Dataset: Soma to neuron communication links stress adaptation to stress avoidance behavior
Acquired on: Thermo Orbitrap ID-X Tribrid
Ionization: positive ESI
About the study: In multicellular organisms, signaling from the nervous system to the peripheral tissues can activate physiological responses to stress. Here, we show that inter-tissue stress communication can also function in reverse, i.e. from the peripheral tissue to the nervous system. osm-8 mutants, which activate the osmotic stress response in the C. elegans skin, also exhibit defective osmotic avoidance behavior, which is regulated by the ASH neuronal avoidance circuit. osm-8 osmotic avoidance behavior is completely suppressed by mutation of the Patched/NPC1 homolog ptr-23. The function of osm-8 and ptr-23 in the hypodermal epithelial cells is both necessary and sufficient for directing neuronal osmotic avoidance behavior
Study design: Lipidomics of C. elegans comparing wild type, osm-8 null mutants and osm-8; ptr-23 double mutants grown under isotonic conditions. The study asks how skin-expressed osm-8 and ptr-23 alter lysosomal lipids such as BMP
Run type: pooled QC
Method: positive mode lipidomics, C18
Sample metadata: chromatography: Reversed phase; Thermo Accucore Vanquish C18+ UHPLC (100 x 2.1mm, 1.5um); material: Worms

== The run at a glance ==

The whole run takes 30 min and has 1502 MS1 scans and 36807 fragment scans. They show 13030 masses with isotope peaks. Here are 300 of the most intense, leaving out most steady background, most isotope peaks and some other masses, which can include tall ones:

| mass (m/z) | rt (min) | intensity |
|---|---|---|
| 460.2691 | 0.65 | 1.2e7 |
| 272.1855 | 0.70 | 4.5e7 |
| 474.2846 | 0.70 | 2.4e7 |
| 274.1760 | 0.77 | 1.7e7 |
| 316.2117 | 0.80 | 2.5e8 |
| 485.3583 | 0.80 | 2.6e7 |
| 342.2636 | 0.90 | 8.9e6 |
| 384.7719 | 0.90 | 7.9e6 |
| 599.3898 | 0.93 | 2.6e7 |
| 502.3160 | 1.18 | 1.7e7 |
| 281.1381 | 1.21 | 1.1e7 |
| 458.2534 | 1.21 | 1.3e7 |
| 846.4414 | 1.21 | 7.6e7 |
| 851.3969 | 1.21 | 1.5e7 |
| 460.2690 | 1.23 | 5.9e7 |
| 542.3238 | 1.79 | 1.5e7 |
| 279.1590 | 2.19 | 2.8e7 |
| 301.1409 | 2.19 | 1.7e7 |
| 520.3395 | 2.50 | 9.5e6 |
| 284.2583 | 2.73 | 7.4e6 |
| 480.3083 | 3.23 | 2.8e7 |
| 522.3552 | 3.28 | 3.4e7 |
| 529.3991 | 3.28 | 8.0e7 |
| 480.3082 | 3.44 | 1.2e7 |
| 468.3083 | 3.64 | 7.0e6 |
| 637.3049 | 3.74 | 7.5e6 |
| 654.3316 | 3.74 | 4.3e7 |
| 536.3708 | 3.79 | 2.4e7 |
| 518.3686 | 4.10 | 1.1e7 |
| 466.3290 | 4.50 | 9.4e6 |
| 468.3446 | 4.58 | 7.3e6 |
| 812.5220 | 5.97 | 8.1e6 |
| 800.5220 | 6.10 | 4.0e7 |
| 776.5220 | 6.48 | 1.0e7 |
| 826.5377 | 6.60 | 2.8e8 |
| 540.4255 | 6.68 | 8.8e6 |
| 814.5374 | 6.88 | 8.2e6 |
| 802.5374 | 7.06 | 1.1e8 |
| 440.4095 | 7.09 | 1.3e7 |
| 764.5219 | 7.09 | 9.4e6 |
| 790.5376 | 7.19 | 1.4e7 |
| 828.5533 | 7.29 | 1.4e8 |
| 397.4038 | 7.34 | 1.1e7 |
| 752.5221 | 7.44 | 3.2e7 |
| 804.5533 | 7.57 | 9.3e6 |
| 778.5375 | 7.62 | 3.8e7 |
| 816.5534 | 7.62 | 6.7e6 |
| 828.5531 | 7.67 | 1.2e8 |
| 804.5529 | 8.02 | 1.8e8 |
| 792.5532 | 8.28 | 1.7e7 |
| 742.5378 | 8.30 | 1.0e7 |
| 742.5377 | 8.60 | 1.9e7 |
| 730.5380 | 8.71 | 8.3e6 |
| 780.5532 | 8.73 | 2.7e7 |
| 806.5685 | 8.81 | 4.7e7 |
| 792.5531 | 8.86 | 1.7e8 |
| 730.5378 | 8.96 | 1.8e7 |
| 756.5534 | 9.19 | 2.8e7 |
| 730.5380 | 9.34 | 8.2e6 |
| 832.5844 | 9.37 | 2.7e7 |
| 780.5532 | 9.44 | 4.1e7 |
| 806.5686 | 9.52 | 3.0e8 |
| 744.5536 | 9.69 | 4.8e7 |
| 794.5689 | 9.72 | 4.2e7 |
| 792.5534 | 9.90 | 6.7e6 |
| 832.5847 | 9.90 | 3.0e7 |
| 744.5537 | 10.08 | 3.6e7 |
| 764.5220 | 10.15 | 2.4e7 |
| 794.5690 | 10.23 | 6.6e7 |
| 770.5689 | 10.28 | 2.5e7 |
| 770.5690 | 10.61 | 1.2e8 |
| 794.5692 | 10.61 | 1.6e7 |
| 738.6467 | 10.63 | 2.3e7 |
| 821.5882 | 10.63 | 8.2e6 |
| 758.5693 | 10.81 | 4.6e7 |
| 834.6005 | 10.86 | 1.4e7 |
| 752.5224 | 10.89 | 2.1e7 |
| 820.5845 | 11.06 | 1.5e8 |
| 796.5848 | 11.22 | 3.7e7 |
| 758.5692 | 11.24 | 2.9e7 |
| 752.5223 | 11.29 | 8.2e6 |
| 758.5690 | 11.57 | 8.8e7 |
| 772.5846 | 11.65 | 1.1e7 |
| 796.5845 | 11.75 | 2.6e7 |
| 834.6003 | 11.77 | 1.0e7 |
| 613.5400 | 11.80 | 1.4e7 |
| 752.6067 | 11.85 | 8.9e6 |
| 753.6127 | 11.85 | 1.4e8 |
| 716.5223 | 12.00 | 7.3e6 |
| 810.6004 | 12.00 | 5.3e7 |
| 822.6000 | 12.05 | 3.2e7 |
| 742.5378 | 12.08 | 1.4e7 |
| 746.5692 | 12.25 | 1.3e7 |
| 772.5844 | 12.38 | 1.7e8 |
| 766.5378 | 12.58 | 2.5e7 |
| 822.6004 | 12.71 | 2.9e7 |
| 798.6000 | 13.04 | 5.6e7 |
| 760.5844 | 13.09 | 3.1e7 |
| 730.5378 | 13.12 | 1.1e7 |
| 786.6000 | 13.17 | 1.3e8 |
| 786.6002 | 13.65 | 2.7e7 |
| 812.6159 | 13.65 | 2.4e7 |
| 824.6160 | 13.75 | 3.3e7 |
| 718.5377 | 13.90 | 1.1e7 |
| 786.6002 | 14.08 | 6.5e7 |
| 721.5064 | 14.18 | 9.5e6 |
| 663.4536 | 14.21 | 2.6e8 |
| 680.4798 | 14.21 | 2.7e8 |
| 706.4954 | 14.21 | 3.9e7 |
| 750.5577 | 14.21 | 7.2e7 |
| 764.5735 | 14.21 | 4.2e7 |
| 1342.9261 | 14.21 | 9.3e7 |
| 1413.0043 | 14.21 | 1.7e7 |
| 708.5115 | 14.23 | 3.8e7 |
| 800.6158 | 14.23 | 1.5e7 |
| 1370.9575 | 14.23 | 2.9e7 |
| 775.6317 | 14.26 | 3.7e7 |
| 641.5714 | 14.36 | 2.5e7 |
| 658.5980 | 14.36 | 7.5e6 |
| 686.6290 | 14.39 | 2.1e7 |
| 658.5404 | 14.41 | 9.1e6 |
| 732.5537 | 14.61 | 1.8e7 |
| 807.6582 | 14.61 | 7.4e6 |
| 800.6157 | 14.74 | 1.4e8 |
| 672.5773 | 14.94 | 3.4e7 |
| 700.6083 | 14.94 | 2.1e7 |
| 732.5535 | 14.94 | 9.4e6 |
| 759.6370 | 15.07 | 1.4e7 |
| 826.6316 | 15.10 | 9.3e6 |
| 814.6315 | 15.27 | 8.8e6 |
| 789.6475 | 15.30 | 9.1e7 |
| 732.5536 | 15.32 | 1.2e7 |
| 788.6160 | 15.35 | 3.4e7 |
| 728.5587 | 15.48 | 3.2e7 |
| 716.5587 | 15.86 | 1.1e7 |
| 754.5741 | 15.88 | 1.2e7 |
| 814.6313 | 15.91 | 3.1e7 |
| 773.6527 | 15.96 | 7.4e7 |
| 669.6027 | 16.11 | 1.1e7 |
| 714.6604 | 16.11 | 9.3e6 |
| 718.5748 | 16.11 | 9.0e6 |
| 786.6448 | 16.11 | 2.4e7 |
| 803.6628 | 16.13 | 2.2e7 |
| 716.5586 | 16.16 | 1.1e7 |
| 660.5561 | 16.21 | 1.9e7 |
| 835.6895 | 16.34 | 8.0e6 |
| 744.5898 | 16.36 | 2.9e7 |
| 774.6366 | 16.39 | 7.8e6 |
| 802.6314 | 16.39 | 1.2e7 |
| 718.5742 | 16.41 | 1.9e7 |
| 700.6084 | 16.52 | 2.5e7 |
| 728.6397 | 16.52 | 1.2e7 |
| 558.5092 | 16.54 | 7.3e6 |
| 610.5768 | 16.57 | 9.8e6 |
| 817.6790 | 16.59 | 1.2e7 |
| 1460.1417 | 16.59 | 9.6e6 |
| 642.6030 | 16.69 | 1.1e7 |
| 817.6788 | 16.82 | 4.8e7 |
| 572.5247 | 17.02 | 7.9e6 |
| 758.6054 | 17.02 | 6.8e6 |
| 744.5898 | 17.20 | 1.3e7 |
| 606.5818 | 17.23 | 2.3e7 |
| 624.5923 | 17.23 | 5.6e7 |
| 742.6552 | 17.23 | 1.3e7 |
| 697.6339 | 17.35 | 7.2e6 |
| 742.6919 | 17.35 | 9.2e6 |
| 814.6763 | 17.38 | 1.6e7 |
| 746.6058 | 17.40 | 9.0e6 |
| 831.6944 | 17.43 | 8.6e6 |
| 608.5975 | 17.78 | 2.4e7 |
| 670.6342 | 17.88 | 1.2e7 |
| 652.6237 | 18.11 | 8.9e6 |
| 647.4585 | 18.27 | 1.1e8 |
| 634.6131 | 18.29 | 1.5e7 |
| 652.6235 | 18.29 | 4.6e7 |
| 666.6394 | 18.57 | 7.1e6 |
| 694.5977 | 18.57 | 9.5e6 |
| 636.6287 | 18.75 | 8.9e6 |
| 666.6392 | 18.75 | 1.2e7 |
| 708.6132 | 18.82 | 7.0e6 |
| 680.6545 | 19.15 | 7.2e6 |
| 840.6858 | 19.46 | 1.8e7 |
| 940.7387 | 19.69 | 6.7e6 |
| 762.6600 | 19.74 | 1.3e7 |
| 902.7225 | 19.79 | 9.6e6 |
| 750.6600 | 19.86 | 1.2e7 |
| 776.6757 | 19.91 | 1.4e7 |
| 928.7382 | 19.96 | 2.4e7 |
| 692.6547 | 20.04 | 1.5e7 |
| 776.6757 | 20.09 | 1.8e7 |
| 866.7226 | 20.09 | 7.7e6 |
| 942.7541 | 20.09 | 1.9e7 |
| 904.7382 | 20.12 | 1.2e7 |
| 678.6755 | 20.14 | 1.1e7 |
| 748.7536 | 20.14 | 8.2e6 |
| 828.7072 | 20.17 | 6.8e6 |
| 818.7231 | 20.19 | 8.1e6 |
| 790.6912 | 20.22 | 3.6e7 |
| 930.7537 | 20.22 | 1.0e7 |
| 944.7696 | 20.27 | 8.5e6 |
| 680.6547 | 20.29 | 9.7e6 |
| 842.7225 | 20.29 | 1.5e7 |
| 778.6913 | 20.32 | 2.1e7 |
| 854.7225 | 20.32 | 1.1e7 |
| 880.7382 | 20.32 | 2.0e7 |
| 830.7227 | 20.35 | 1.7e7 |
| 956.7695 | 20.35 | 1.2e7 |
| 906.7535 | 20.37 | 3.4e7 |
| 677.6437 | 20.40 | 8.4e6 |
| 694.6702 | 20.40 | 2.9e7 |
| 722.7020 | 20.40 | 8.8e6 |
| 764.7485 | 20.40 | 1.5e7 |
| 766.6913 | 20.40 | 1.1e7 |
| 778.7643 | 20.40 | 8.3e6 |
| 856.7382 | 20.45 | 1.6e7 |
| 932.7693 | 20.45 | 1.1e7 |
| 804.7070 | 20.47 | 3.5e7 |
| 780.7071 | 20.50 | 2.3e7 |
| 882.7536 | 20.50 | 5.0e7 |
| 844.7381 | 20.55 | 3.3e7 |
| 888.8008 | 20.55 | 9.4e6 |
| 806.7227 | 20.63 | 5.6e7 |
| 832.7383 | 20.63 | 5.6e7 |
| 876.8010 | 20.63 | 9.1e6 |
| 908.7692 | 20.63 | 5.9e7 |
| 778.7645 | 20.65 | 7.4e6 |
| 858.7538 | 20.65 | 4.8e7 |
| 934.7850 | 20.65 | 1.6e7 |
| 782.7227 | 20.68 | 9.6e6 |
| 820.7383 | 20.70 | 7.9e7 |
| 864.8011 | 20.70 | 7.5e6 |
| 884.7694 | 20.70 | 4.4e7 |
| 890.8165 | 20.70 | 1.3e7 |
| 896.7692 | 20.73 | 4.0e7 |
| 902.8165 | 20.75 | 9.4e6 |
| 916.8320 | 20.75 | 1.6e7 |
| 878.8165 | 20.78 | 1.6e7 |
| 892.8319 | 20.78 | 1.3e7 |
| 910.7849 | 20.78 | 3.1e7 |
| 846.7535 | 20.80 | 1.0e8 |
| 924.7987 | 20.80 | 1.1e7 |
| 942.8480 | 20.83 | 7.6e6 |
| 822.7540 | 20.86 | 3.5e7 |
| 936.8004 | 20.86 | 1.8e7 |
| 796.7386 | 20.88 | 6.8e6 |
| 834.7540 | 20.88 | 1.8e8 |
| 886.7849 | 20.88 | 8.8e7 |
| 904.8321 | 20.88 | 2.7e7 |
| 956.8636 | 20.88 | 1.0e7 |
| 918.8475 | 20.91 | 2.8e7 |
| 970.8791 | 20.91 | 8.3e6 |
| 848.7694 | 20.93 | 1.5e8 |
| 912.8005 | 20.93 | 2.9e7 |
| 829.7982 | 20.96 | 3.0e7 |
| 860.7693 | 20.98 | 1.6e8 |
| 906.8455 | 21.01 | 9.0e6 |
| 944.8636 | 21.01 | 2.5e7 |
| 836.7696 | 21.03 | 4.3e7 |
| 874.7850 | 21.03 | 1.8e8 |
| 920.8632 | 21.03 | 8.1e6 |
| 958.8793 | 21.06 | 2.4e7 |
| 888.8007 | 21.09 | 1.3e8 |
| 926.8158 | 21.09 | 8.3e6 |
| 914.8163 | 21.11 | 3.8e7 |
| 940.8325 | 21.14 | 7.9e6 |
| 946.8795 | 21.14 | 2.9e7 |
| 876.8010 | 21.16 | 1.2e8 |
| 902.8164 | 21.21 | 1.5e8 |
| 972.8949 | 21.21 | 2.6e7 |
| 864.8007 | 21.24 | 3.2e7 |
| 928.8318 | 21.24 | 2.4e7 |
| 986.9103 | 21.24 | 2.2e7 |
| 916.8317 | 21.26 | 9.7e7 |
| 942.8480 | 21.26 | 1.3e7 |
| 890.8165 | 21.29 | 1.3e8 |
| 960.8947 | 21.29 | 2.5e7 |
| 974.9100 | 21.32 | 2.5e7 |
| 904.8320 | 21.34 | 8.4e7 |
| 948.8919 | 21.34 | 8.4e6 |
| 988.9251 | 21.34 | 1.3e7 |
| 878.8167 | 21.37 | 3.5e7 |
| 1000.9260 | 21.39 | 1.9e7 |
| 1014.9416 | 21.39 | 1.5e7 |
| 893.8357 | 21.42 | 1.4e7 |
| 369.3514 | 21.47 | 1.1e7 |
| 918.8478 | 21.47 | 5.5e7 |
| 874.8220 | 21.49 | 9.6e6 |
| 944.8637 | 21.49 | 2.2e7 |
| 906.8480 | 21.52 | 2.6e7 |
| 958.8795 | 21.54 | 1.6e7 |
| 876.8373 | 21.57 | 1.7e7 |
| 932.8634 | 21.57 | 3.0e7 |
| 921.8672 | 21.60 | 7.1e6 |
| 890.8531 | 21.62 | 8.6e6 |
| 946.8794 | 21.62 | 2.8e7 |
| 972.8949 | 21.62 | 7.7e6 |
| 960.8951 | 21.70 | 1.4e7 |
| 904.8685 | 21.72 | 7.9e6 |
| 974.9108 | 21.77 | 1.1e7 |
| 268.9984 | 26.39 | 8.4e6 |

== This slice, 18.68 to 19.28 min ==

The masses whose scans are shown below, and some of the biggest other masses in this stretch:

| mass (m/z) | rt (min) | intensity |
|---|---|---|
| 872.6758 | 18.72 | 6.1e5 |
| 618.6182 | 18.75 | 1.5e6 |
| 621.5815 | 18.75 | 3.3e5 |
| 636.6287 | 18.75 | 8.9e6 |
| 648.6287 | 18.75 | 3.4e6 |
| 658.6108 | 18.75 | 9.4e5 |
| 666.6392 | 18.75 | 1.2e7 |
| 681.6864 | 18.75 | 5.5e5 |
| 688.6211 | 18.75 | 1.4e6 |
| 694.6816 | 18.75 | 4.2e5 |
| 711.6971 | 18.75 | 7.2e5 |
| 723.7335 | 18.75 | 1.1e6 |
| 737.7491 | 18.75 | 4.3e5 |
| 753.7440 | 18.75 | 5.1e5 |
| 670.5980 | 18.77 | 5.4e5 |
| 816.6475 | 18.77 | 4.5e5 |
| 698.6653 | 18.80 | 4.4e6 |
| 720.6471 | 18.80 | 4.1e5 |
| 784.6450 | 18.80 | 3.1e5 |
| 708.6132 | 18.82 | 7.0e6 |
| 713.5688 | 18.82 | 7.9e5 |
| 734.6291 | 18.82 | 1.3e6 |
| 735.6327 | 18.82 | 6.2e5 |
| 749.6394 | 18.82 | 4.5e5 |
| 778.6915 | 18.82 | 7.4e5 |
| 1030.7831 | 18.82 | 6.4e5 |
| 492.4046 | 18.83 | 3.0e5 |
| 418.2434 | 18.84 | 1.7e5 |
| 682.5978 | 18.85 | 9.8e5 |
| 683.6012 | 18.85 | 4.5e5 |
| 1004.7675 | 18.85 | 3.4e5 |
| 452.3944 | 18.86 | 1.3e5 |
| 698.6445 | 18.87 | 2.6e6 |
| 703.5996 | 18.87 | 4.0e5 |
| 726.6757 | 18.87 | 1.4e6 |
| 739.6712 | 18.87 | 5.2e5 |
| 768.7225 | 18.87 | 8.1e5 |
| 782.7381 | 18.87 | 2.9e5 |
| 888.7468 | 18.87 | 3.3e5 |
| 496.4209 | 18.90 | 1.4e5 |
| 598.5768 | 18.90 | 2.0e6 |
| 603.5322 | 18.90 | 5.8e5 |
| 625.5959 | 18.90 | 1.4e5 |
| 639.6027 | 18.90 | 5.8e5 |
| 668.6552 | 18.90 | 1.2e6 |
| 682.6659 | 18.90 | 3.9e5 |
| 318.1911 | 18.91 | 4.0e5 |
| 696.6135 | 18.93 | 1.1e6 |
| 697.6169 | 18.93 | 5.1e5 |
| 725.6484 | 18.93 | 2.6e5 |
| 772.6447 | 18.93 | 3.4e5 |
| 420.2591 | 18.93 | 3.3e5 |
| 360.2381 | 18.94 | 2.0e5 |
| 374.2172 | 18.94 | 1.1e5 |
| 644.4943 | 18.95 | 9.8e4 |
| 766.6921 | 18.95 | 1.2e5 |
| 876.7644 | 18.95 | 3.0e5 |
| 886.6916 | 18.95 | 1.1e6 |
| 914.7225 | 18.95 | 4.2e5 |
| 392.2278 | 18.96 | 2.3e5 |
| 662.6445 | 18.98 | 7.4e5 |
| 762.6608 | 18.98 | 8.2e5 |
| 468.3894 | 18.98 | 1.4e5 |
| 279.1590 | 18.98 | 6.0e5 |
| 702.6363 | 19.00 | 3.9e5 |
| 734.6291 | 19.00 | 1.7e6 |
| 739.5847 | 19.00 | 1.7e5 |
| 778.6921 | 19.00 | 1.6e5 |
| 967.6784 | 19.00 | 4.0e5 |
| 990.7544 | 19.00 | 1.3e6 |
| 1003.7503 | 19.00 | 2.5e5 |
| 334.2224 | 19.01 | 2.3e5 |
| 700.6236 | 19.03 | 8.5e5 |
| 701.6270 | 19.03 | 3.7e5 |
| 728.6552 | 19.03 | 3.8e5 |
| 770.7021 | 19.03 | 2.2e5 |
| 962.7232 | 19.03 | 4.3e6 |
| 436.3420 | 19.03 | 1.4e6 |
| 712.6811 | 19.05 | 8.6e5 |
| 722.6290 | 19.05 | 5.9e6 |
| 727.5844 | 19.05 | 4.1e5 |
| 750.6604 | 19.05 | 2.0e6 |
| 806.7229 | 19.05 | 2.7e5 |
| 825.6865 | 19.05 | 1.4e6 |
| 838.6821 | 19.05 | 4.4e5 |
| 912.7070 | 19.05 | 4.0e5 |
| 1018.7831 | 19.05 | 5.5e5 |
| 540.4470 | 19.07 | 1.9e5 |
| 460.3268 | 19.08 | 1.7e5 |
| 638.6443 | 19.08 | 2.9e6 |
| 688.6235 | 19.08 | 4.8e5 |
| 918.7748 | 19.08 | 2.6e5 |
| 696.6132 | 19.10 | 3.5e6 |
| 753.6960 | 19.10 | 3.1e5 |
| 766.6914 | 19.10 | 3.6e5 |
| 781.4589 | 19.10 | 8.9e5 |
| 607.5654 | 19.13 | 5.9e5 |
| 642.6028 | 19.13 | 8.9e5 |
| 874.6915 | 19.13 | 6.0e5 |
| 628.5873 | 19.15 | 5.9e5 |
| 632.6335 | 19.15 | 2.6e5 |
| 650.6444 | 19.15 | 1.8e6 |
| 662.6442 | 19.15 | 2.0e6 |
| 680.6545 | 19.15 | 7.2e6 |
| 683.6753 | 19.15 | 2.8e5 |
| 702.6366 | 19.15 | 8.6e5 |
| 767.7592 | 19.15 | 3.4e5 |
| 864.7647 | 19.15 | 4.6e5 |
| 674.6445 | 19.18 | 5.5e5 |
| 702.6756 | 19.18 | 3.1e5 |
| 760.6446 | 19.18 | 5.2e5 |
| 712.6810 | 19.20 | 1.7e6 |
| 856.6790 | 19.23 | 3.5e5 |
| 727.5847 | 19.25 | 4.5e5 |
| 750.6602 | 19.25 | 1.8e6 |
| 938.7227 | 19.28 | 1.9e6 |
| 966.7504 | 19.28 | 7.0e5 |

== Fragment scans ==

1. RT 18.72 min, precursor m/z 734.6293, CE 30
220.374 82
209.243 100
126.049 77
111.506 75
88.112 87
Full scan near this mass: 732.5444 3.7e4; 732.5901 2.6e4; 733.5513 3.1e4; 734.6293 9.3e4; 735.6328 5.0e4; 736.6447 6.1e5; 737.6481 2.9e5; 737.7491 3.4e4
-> Composition C45H84NO6+; not identified further. A better scan would help confirm this. Much of the strong signal is not assigned to this ion.

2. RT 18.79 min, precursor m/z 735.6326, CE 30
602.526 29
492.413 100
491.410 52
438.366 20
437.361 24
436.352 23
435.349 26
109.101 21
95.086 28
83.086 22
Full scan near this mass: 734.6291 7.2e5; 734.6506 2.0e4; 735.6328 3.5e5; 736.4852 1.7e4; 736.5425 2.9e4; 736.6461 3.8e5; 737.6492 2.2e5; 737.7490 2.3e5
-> Ion formula probably C45H84NO6+. What was isolated is the M+1 isotope of that ion. Estimated probability 0.84.

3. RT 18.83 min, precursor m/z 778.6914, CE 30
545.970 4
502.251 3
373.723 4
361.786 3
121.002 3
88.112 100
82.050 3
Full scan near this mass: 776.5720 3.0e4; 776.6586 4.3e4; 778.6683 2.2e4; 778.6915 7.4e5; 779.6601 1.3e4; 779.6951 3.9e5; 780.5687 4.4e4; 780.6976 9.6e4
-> Ion formula probably C48H92NO6+. Estimated probability 0.65.

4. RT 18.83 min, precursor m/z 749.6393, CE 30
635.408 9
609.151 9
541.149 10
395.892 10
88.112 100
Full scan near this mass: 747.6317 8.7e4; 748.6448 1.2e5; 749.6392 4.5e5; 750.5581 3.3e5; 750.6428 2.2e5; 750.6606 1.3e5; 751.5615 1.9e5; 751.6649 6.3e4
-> Small ions: 88.112 C5H14N+. Candidate ion formulas, none certain: C45H85N2O6+, score 0.15.

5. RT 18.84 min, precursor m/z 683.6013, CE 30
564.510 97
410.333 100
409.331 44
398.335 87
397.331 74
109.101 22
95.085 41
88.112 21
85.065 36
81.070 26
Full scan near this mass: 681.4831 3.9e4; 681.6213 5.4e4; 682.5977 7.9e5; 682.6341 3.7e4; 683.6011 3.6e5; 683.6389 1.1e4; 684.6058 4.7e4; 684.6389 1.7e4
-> Composition C41H80NO6+; not identified further. Estimated probability 0.96. Likely class: Glycerolipids. What was isolated is the M+1 isotope of that ion.

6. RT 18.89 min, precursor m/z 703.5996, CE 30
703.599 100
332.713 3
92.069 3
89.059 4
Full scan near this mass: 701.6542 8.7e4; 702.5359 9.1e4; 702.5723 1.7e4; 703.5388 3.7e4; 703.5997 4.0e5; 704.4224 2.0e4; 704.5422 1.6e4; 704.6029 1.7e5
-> Ion formula probably C43H84KO4+. This ion alone may not settle the call.

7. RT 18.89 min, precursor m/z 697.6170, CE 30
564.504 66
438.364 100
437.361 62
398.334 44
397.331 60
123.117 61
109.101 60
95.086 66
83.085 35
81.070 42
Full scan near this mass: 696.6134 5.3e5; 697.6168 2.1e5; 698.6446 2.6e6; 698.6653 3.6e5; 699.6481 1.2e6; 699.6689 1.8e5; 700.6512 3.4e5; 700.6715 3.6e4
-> Ion formula probably C42H82NO6+. What was isolated is the M+1 isotope of that ion. Estimated probability 0.85.

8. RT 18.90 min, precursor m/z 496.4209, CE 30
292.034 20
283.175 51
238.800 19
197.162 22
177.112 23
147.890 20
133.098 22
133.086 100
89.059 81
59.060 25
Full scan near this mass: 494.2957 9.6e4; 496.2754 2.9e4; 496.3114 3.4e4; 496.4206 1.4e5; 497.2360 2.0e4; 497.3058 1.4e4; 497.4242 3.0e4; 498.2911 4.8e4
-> Ion formula probably C26H58NO7+. Estimated probability 0.68.
Peak formulas, by exact mass:
  m/z 283.175 C12H27O7+
Ranked candidates for C26H54O7 [M+NH4]+:
  14% 3,6,9,12,15,18-Hexaoxadotriacontan-1-ol, CCCCCCCCCCCCCCOCCOCCOCCOCCOCCOCCO
  12% CCCCCCCCCCCCC(C)OCCOCCOCCOCCOCCOCCO (in silico)
  74% something else

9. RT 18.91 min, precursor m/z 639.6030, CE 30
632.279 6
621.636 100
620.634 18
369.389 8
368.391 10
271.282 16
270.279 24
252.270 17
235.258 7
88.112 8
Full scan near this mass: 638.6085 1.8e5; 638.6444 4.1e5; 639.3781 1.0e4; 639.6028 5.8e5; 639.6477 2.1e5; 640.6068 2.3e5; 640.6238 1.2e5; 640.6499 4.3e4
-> Ion formula probably C39H79N2O4+. This ion alone may not settle the call. Much of the strong signal is not assigned to this ion.

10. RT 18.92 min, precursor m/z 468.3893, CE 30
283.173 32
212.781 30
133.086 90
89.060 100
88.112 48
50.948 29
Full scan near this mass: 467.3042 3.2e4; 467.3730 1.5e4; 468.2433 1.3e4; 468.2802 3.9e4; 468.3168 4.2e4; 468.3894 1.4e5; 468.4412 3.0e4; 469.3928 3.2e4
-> Ion formula probably C24H54NO7+. Estimated probability 0.77. Likely class: Organooxygen compounds.

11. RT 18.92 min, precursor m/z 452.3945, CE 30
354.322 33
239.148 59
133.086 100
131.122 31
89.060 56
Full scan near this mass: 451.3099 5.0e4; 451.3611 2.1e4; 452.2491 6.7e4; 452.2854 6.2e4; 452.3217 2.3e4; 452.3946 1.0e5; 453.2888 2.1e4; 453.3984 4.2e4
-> Likely formula C24H50O6 ([M+NH4]+, ion C24H54NO6+). Estimated probability 0.71. The spectrum may be mixed.
Peak formulas, by exact mass:
  m/z 239.148 C10H23O6+
Ranked candidates for C24H50O6 [M+NH4]+:
  26% CCCCCCCCCCCCCCOCCOCCOCCOCCOCCO
  74% something else

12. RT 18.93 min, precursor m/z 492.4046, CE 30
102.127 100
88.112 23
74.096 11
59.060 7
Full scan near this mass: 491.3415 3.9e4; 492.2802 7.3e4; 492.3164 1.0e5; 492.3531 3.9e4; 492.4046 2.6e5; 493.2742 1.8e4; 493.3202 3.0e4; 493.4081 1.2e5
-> Ion formula probably C30H54NO4+. Estimated probability 0.80.

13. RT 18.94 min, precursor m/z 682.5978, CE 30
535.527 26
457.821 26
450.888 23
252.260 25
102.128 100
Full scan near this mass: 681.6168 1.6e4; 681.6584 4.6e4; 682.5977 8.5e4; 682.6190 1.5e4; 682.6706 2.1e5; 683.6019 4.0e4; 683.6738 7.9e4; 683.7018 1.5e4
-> Composition C41H80NO6+; not identified further. A better scan would help confirm this. The spectrum may be mixed.

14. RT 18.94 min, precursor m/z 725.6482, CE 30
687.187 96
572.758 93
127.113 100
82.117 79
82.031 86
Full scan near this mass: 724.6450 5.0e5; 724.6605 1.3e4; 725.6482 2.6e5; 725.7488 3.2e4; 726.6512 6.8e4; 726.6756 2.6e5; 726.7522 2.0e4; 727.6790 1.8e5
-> Ion formula probably C44H86NO6+. What was isolated is the M+1 isotope of that ion.

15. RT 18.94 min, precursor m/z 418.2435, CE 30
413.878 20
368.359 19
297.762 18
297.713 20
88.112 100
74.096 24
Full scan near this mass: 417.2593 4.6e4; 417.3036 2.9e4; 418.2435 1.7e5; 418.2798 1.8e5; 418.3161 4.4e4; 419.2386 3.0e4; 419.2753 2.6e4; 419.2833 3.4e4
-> Small ions: 88.112 C5H14N+, 74.096 C4H12N+. Candidate ion formulas, none certain: C20H36NO8+, score 0.32. The spectrum may be mixed.

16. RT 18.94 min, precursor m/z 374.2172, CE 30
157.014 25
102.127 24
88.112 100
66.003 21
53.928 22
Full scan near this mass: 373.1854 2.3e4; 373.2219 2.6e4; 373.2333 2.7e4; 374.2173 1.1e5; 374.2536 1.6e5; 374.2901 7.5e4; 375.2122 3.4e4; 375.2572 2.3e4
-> Small ions: 102.127 C6H16N+, 88.112 C5H14N+. The spectrum may be mixed.

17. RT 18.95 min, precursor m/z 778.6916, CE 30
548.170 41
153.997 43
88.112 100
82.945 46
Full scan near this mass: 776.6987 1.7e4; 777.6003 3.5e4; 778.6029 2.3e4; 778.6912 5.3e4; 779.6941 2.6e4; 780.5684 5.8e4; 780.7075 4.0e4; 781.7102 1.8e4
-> Ion formula probably C48H92NO6+.

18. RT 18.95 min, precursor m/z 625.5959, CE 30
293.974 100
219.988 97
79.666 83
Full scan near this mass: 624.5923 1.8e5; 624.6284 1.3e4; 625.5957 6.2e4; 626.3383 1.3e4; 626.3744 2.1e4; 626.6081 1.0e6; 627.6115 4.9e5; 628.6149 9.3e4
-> Ion formula probably C39H78NO4+. What was isolated is the M+1 isotope of that ion.

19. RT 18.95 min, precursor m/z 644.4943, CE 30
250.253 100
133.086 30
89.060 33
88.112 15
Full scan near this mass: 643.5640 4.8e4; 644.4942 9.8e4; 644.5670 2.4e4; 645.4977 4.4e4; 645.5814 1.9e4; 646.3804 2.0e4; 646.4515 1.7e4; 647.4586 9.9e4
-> Ion formula probably C32H70NO11+. Estimated probability 0.83. Likely class: Organooxygen compounds. A better scan would help confirm this.
Peak formulas, by exact mass:
  m/z 89.060 C4H9O2+
  m/z 133.086 C6H13O3+
  m/z 250.253 C17H32N+

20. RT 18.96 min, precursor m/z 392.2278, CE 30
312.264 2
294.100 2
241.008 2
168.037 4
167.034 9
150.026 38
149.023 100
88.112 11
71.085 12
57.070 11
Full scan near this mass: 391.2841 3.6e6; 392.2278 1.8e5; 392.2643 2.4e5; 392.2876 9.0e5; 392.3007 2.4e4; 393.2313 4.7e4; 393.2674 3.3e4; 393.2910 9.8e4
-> Ion formula probably C18H34NO8+. This spectrum alone may not be enough to confirm it. Estimated probability 0.68. The spectrum may be mixed.
Peak formulas, by exact mass:
  m/z 57.070 C4H9+
  m/z 71.085 C5H11+
  m/z 149.023 C8H5O3+
  m/z 167.034 C8H7O4+

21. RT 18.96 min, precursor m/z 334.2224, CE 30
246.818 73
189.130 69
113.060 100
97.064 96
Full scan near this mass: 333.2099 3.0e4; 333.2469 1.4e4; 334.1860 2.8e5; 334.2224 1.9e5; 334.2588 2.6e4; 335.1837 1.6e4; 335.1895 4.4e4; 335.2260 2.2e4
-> Ion formula probably C16H32NO6+. Estimated probability 0.57. The spectrum may be mixed.
Peak formulas, by exact mass:
  m/z 97.064 C6H9O+
  m/z 113.060 C6H9O2+

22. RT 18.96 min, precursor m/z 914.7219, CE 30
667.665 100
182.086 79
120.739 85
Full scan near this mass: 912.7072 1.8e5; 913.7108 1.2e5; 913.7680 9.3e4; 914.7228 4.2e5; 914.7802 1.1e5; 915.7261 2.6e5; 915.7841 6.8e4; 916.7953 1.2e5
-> Ion formula probably C59H96NO6+. A better scan would help confirm this. Much of the strong signal is not assigned to this ion.

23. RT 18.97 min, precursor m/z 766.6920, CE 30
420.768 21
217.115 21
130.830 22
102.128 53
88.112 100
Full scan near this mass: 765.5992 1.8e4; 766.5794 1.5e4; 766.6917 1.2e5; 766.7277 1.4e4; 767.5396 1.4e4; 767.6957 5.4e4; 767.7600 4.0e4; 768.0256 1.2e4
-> Ion formula probably C47H92NO6+. Estimated probability 0.86.

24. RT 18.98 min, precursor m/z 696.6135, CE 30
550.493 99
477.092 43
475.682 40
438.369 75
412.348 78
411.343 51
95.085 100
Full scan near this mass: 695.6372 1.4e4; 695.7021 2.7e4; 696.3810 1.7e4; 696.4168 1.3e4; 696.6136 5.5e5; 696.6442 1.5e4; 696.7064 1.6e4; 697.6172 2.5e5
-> Likely formula C42H78O6 ([M+NH4]+, ion C42H82NO6+). Estimated probability 0.78.
Peak formulas, by exact mass:
  m/z 95.085 C7H11+

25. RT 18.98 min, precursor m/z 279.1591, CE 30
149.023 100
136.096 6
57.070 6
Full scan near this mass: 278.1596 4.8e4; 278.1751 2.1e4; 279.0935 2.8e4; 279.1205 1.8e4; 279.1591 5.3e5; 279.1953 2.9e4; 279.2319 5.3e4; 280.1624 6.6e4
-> Tentatively Dibutyl phthalate, CCCCOC(=O)c1ccccc1C(=O)OCCCC or a related isomer (C16H22O4, [M+H]+). Estimated probability 0.54. Likely class: Benzene and substituted derivatives.
Peak formulas, by exact mass:
  m/z 57.070 C4H9+
  m/z 149.023 C8H5O3+
Ranked candidates for C16H22O4 [M+H]+:
  32% Dibutyl phthalate, CCCCOC(=O)c1ccccc1C(=O)OCCCC
  10% Diisobutyl phthalate, CC(C)COC(=O)c1ccccc1C(=O)OCC(C)C
  7% Octyl hydrogen phthalate, CCCCCCCCOC(=O)c1ccccc1C(=O)O
  4% MEHP, CCCCC(CC)COC(=O)c1ccccc1C(=O)O
  47% something else

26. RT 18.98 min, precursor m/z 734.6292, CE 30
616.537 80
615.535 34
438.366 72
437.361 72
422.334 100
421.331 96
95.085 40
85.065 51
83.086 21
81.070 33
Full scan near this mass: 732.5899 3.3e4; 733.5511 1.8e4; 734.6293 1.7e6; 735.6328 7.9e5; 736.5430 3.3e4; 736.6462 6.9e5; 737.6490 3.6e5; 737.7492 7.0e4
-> Composition C45H84NO6+; not identified further. Estimated probability 1.00. Likely class: Glycerolipids.
Peak formulas, by exact mass:
  m/z 81.070 C6H9+
  m/z 83.086 C6H11+
  m/z 85.065 C5H9O+
  m/z 95.085 C7H11+
  m/z 421.331 C26H45O4+
  m/z 437.361 C27H49O4+
  m/z 615.535 C43H69NO+•

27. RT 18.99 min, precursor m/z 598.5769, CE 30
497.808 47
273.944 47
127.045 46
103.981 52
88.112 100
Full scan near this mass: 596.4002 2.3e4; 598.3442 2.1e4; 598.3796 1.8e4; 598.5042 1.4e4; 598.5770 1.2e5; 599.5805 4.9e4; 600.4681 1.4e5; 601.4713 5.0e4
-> Ion formula probably C37H76NO4+. Much of the strong signal is not assigned to this ion.

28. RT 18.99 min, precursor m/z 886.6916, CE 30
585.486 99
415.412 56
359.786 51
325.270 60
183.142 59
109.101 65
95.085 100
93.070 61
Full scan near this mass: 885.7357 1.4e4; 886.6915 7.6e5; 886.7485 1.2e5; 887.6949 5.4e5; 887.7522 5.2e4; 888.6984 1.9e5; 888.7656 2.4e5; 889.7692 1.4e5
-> Ion formula probably C57H92NO6+. Estimated probability 0.59.
Peak formulas, by exact mass:
  m/z 93.070 C7H9+
  m/z 95.085 C7H11+
  m/z 109.101 C8H13+
  m/z 585.486 C38H65O4+

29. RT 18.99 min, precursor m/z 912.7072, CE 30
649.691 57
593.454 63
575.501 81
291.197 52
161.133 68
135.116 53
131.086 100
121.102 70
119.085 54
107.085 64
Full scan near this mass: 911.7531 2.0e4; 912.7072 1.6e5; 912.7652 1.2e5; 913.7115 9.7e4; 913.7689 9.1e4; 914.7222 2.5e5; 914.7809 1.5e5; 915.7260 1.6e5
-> Ion formula probably C59H94NO6+. Estimated probability 0.53.
Peak formulas, by exact mass:
  m/z 107.085 C8H11+
  m/z 119.085 C9H11+
  m/z 121.102 C9H13+
  m/z 131.086 C10H11+
  m/z 135.116 C10H15+
  m/z 291.197 C21H25N+•
  m/z 575.501 C37H67O4+

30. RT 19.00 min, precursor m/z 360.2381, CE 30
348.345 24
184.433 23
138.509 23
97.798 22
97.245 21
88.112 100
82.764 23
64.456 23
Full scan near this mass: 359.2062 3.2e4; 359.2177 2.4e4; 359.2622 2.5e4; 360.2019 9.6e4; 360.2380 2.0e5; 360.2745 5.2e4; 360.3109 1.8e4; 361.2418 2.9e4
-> Ion formula probably C18H34NO6+. A better scan would help confirm this. Much of the strong signal is not assigned to this ion.

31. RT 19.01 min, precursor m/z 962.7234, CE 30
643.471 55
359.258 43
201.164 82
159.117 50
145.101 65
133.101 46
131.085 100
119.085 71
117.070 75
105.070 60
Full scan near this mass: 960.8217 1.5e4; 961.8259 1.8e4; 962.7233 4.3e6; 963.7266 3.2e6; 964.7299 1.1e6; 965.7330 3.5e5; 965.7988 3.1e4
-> C63H92O6, seen as [M+NH4]+: TG 60:15. Class: triacylglycerol.
Peak formulas, by exact mass:
  m/z 105.070 C8H9+
  m/z 117.070 C9H9+
  m/z 119.085 C9H11+
  m/z 131.085 C10H11+
  m/z 133.101 C10H13+
  m/z 145.101 C11H13+
  m/z 159.117 C12H15+
  m/z 201.164 C15H21+
  m/z 359.258 C23H35O3+
  m/z 643.471 C43H63O4+

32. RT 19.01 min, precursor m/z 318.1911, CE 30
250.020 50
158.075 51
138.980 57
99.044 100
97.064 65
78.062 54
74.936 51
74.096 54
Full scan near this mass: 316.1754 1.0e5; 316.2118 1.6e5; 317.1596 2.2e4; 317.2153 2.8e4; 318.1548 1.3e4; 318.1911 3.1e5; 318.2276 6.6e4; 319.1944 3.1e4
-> Ion formula probably C15H28NO6+. A better scan would help confirm this. Much of the strong signal is not assigned to this ion.

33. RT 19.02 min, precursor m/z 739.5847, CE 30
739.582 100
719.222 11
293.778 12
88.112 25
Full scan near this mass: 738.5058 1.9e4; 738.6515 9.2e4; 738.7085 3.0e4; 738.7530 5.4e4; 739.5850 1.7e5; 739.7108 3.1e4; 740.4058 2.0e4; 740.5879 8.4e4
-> Composition C45H80NaO6+; not identified further. This ion alone may not settle the call.

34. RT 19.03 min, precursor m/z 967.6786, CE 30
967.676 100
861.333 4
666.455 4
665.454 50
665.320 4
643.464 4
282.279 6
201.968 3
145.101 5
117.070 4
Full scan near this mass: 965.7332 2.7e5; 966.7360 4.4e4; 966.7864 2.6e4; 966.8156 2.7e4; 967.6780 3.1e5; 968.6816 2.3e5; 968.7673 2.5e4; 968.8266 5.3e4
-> Elutes with scan 31, and together they fit one molecule, C63H92O6, as [M+NH4]+ there and [M+Na]+ here. That would make the ion C63H92NaO6+.
Peak formulas, by exact mass:
  m/z 117.070 C9H9+
  m/z 145.101 C11H13+
  m/z 967.676 C63H92NaO6+ precursor

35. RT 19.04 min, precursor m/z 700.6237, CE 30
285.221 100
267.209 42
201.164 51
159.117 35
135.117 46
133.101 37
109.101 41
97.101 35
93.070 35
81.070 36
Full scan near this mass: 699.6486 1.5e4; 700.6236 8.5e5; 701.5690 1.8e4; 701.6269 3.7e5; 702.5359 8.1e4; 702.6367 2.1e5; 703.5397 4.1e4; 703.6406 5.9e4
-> Likely formula C45H78O4 ([M+NH4]+, ion C45H82NO4+). Estimated probability 0.73.
Peak formulas, by exact mass:
  m/z 81.070 C6H9+
  m/z 93.070 C7H9+
  m/z 97.101 C7H13+
  m/z 109.101 C8H13+
  m/z 133.101 C10H13+
  m/z 135.117 C10H15+
  m/z 159.117 C12H15+
  m/z 201.164 C15H21+
  m/z 267.209 C20H27+
  m/z 285.221 C20H29O+

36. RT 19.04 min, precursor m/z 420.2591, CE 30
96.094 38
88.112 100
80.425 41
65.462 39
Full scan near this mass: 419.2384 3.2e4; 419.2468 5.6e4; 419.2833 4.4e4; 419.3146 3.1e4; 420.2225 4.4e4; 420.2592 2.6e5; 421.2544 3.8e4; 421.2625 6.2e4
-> Ion formula probably C20H38NO8+. A better scan would help confirm this. Estimated probability 0.77.
Peak formulas, by exact mass:
  m/z 88.112 C5H14N+

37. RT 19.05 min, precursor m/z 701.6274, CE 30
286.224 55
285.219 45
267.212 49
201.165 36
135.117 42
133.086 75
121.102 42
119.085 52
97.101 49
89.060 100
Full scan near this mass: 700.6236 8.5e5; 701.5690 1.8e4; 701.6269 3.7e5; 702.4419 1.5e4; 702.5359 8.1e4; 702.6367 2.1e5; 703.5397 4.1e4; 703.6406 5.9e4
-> Ion formula probably C45H82NO4+.

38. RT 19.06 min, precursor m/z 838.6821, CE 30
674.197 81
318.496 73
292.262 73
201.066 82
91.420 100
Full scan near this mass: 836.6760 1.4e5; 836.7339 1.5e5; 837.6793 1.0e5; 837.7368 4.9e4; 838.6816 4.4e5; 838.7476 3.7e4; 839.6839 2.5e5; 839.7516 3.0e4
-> Ion formula probably C53H90NO6+. What was isolated is the M+2 isotope of that ion.

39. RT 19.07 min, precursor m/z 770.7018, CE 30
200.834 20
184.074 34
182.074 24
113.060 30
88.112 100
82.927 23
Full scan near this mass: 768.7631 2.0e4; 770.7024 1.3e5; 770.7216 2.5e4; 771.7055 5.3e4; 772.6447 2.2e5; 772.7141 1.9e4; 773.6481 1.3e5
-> Small ions: 113.060 C6H9O2+, 88.112 C5H14N+.

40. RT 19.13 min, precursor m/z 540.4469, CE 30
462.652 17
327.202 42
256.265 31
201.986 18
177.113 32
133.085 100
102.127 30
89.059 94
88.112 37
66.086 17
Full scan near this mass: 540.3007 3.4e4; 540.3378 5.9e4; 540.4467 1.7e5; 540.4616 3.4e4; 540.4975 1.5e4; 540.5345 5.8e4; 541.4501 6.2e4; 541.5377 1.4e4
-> Ion formula probably C28H62NO8+. Estimated probability 0.69. Likely class: Organooxygen compounds. The spectrum may be mixed.
Peak formulas, by exact mass:
  m/z 327.202 C14H31O8+

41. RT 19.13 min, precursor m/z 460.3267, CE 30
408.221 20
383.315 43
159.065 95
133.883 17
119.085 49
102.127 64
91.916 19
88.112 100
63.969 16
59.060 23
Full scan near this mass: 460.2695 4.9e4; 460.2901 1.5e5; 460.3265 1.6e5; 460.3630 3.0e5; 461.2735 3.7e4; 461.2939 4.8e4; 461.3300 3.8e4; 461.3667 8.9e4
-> Candidate ion formulas, none certain: C24H46NO7+, score 0.82. Assuming C24H46NO7+: assigned product ions: 383.315 C23H43O4+, 159.065 C7H11O4+, 119.085 C9H11+. The spectrum may be mixed.

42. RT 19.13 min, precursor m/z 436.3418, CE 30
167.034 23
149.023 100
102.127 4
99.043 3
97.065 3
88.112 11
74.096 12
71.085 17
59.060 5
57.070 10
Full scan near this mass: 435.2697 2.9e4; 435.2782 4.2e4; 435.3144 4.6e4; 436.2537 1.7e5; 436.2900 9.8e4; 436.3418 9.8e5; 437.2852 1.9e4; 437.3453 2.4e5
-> Likely formula C26H42O4 ([M+NH4]+, ion C26H46NO4+). Estimated probability 0.97. Likely class: Benzene and substituted derivatives.
Peak formulas, by exact mass:
  m/z 57.070 C4H9+
  m/z 71.085 C5H11+
  m/z 149.023 C8H5O3+
  m/z 167.034 C8H7O4+

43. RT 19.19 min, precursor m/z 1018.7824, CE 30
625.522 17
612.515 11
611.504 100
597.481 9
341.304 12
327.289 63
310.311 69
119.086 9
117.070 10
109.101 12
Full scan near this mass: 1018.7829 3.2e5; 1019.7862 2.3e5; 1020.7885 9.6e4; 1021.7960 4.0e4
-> Composition C60H109NO9P+; not identified further. Estimated probability 0.97. Likely class: Glycerophospholipids.
Peak formulas, by exact mass:
  m/z 109.101 C8H13+
  m/z 117.070 C9H9+
  m/z 119.086 C9H11+
  m/z 327.289 C20H39O3+
  m/z 341.304 C21H41O3+
  m/z 611.504 C40H67O4+

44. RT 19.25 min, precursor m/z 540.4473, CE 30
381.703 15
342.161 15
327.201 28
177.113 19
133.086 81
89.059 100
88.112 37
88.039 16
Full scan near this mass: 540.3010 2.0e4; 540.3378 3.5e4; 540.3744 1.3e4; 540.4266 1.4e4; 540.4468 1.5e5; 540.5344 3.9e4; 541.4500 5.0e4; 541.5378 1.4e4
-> Composition C28H62NO8+; not identified further. Estimated probability 0.98. Likely class: Organooxygen compounds.
Peak formulas, by exact mass:
  m/z 327.201 C14H31O8+

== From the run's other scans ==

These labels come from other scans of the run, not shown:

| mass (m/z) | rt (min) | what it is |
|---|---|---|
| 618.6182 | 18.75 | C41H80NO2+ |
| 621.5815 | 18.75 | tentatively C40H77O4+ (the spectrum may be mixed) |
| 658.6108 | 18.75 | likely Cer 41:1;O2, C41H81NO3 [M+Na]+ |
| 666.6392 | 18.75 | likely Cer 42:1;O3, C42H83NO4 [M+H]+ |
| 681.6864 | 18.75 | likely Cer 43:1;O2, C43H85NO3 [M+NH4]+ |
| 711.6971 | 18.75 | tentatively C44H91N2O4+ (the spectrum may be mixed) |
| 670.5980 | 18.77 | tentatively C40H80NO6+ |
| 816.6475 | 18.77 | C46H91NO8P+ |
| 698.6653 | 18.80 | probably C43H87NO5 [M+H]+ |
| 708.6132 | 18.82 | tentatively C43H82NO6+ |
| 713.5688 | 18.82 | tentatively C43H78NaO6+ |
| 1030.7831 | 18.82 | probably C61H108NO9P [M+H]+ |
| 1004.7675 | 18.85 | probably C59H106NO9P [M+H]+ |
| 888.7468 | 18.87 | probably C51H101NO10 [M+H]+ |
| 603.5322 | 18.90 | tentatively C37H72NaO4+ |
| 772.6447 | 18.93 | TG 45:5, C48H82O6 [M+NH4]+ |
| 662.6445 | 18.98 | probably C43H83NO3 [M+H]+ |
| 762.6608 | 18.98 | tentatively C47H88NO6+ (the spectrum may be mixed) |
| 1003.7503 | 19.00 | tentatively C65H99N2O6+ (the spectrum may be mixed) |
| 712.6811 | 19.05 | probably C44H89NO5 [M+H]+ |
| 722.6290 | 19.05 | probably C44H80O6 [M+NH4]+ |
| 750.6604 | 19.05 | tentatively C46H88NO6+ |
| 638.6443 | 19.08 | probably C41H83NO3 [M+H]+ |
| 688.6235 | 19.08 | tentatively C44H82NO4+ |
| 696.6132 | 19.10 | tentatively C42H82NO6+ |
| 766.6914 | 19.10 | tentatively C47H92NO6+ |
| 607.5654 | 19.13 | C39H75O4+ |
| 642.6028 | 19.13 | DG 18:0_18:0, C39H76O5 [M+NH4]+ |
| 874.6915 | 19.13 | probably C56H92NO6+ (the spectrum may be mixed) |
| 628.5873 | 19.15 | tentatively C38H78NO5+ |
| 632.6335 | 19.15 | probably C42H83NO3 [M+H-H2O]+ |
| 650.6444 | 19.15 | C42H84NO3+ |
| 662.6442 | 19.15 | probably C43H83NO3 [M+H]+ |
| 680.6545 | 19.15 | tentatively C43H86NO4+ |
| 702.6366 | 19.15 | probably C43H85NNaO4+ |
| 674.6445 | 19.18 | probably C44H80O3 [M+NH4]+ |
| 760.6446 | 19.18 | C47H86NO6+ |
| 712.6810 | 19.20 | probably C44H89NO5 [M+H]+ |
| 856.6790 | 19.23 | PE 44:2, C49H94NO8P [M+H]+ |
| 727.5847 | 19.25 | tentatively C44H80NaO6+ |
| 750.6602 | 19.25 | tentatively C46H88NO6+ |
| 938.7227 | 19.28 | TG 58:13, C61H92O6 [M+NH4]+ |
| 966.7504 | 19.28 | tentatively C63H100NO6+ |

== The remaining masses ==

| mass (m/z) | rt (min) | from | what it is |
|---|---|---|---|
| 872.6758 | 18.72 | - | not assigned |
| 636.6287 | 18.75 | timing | probably [M+H]+ of the molecule that gives 658.6108 (likely Cer 41:1;O2) |
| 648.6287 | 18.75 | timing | probably [M+H-H2O]+ of the molecule that gives 666.6392 (likely Cer 42:1;O3) |
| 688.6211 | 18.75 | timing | probably [M+Na]+ of the molecule that gives 666.6392 (likely Cer 42:1;O3) |
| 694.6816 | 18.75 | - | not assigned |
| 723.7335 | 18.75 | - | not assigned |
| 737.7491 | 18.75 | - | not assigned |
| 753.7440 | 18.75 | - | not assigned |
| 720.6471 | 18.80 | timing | probably [M+Na]+ of the molecule that gives 698.6653 (C43H87NO5) |
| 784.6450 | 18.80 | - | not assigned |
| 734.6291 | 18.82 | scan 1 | probably C45H84NO6+ (the spectrum may be mixed) |
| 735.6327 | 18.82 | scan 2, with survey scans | probably an isotope peak of 734.6291 |
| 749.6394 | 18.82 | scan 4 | not assigned |
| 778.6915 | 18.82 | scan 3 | tentatively C48H92NO6+ |
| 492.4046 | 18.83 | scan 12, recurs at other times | tentatively C30H54NO4+ (perhaps background, or a peak's tail) |
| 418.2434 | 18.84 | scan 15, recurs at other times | not assigned (perhaps background, or a peak's tail) |
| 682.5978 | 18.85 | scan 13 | probably C41H80NO6+ (the spectrum may be mixed) |
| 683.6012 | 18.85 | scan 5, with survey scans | probably an isotope peak of 682.5978 |
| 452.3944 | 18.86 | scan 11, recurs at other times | probably C24H50O6 [M+NH4]+ (the spectrum may be mixed) (perhaps background, or a peak's tail) |
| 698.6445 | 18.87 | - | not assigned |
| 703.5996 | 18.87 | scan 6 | tentatively C43H84KO4+ |
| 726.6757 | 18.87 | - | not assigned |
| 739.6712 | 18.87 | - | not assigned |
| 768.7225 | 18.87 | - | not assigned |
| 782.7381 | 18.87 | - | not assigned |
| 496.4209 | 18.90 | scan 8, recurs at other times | tentatively C26H58NO7+ (perhaps background, or a peak's tail) |
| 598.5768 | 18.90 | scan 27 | tentatively C37H76NO4+ (the spectrum may be mixed) |
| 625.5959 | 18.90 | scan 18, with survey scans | probably an isotope peak of 624.5925 |
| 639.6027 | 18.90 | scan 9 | tentatively C39H79N2O4+ (the spectrum may be mixed) |
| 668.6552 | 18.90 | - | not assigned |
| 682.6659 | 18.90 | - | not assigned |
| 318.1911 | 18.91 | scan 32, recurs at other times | tentatively C15H28NO6+ (the spectrum may be mixed) (perhaps background, or a peak's tail) |
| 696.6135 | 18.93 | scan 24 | probably C42H78O6 [M+NH4]+ |
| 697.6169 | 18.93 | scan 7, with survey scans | probably an isotope peak of 696.6135 |
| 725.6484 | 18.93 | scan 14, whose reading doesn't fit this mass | not assigned |
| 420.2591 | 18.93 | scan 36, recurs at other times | tentatively C20H38NO8+ (perhaps background, or a peak's tail) |
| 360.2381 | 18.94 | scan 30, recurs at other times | tentatively C18H34NO6+ (the spectrum may be mixed) (perhaps background, or a peak's tail) |
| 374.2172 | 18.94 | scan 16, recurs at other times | not assigned (perhaps background, or a peak's tail) |
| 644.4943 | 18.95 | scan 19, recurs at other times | tentatively C32H70NO11+ (perhaps background, or a peak's tail) |
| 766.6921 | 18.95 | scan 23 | tentatively C47H92NO6+ |
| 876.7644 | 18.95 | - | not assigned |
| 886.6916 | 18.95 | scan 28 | tentatively C57H92NO6+ |
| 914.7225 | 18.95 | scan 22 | tentatively C59H96NO6+ (the spectrum may be mixed) |
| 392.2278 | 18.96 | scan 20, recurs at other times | tentatively C18H34NO8+ (the spectrum may be mixed) (perhaps background, or a peak's tail) |
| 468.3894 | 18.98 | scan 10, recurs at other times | tentatively C24H54NO7+ (perhaps background, or a peak's tail) |
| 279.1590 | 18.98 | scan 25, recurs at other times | tentatively Dibutyl phthalate or an isomer, C16H22O4 [M+H]+, usually a lab contaminant (perhaps background, or a peak's tail) |
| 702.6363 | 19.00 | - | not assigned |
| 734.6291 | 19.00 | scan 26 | C45H84NO6+ |
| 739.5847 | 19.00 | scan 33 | probably C45H80NaO6+ |
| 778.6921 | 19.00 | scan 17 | tentatively C48H92NO6+ |
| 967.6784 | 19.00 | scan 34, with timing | probably [M+Na]+ of the molecule that gives 962.7232 (putatively TG 60:15) |
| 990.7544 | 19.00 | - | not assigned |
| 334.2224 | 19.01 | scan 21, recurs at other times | tentatively C16H32NO6+ (the spectrum may be mixed) (perhaps background, or a peak's tail) |
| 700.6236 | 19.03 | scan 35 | probably C45H78O4 [M+NH4]+ |
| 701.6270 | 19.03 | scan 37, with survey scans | probably an isotope peak of 700.6236 |
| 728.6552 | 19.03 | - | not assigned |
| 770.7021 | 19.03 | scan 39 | not assigned |
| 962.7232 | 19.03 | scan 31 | putatively TG 60:15, C63H92O6 [M+NH4]+ |
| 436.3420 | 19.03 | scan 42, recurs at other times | probably C26H42O4 [M+NH4]+ (perhaps background, or a peak's tail) |
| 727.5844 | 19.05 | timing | probably [M+Na]+ of the molecule that gives 722.6290 (C44H80O6) |
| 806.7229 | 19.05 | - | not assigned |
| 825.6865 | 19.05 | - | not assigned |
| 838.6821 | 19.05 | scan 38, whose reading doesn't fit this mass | not assigned |
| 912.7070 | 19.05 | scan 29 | tentatively C59H94NO6+ |
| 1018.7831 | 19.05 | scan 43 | C60H109NO9P+ |
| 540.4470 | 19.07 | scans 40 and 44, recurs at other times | tentatively C28H62NO8+ (the spectrum may be mixed) (perhaps background, or a peak's tail) |
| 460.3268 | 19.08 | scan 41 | not assigned |
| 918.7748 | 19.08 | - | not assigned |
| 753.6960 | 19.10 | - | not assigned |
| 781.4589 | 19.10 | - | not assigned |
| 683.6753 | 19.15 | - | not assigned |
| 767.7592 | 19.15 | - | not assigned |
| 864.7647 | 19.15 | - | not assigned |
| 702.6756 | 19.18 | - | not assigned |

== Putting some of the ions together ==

- At 18.75 min, 3 masses probably come from one molecule, likely Cer 42:1;O3 (C42H83NO4): 666.6392 [M+H]+, 688.6211 [M+Na]+ and 648.6287 [M+H-H2O]+.
- At 18.75 min, 2 masses probably come from one molecule, likely Cer 41:1;O2 (C41H81NO3): 658.6108 [M+Na]+ and 636.6287 [M+H]+.
- At 18.80 min, 2 masses probably come from one molecule, C43H87NO5: 698.6653 [M+H]+ and 720.6471 [M+Na]+.
- At 19.03 min, 2 masses probably come from one molecule, putatively TG 60:15 (C63H92O6): 962.7232 [M+NH4]+ and 967.6784 [M+Na]+.
- At 19.05 min, 2 masses probably come from one molecule, C44H80O6: 722.6290 [M+NH4]+ and 727.5844 [M+Na]+.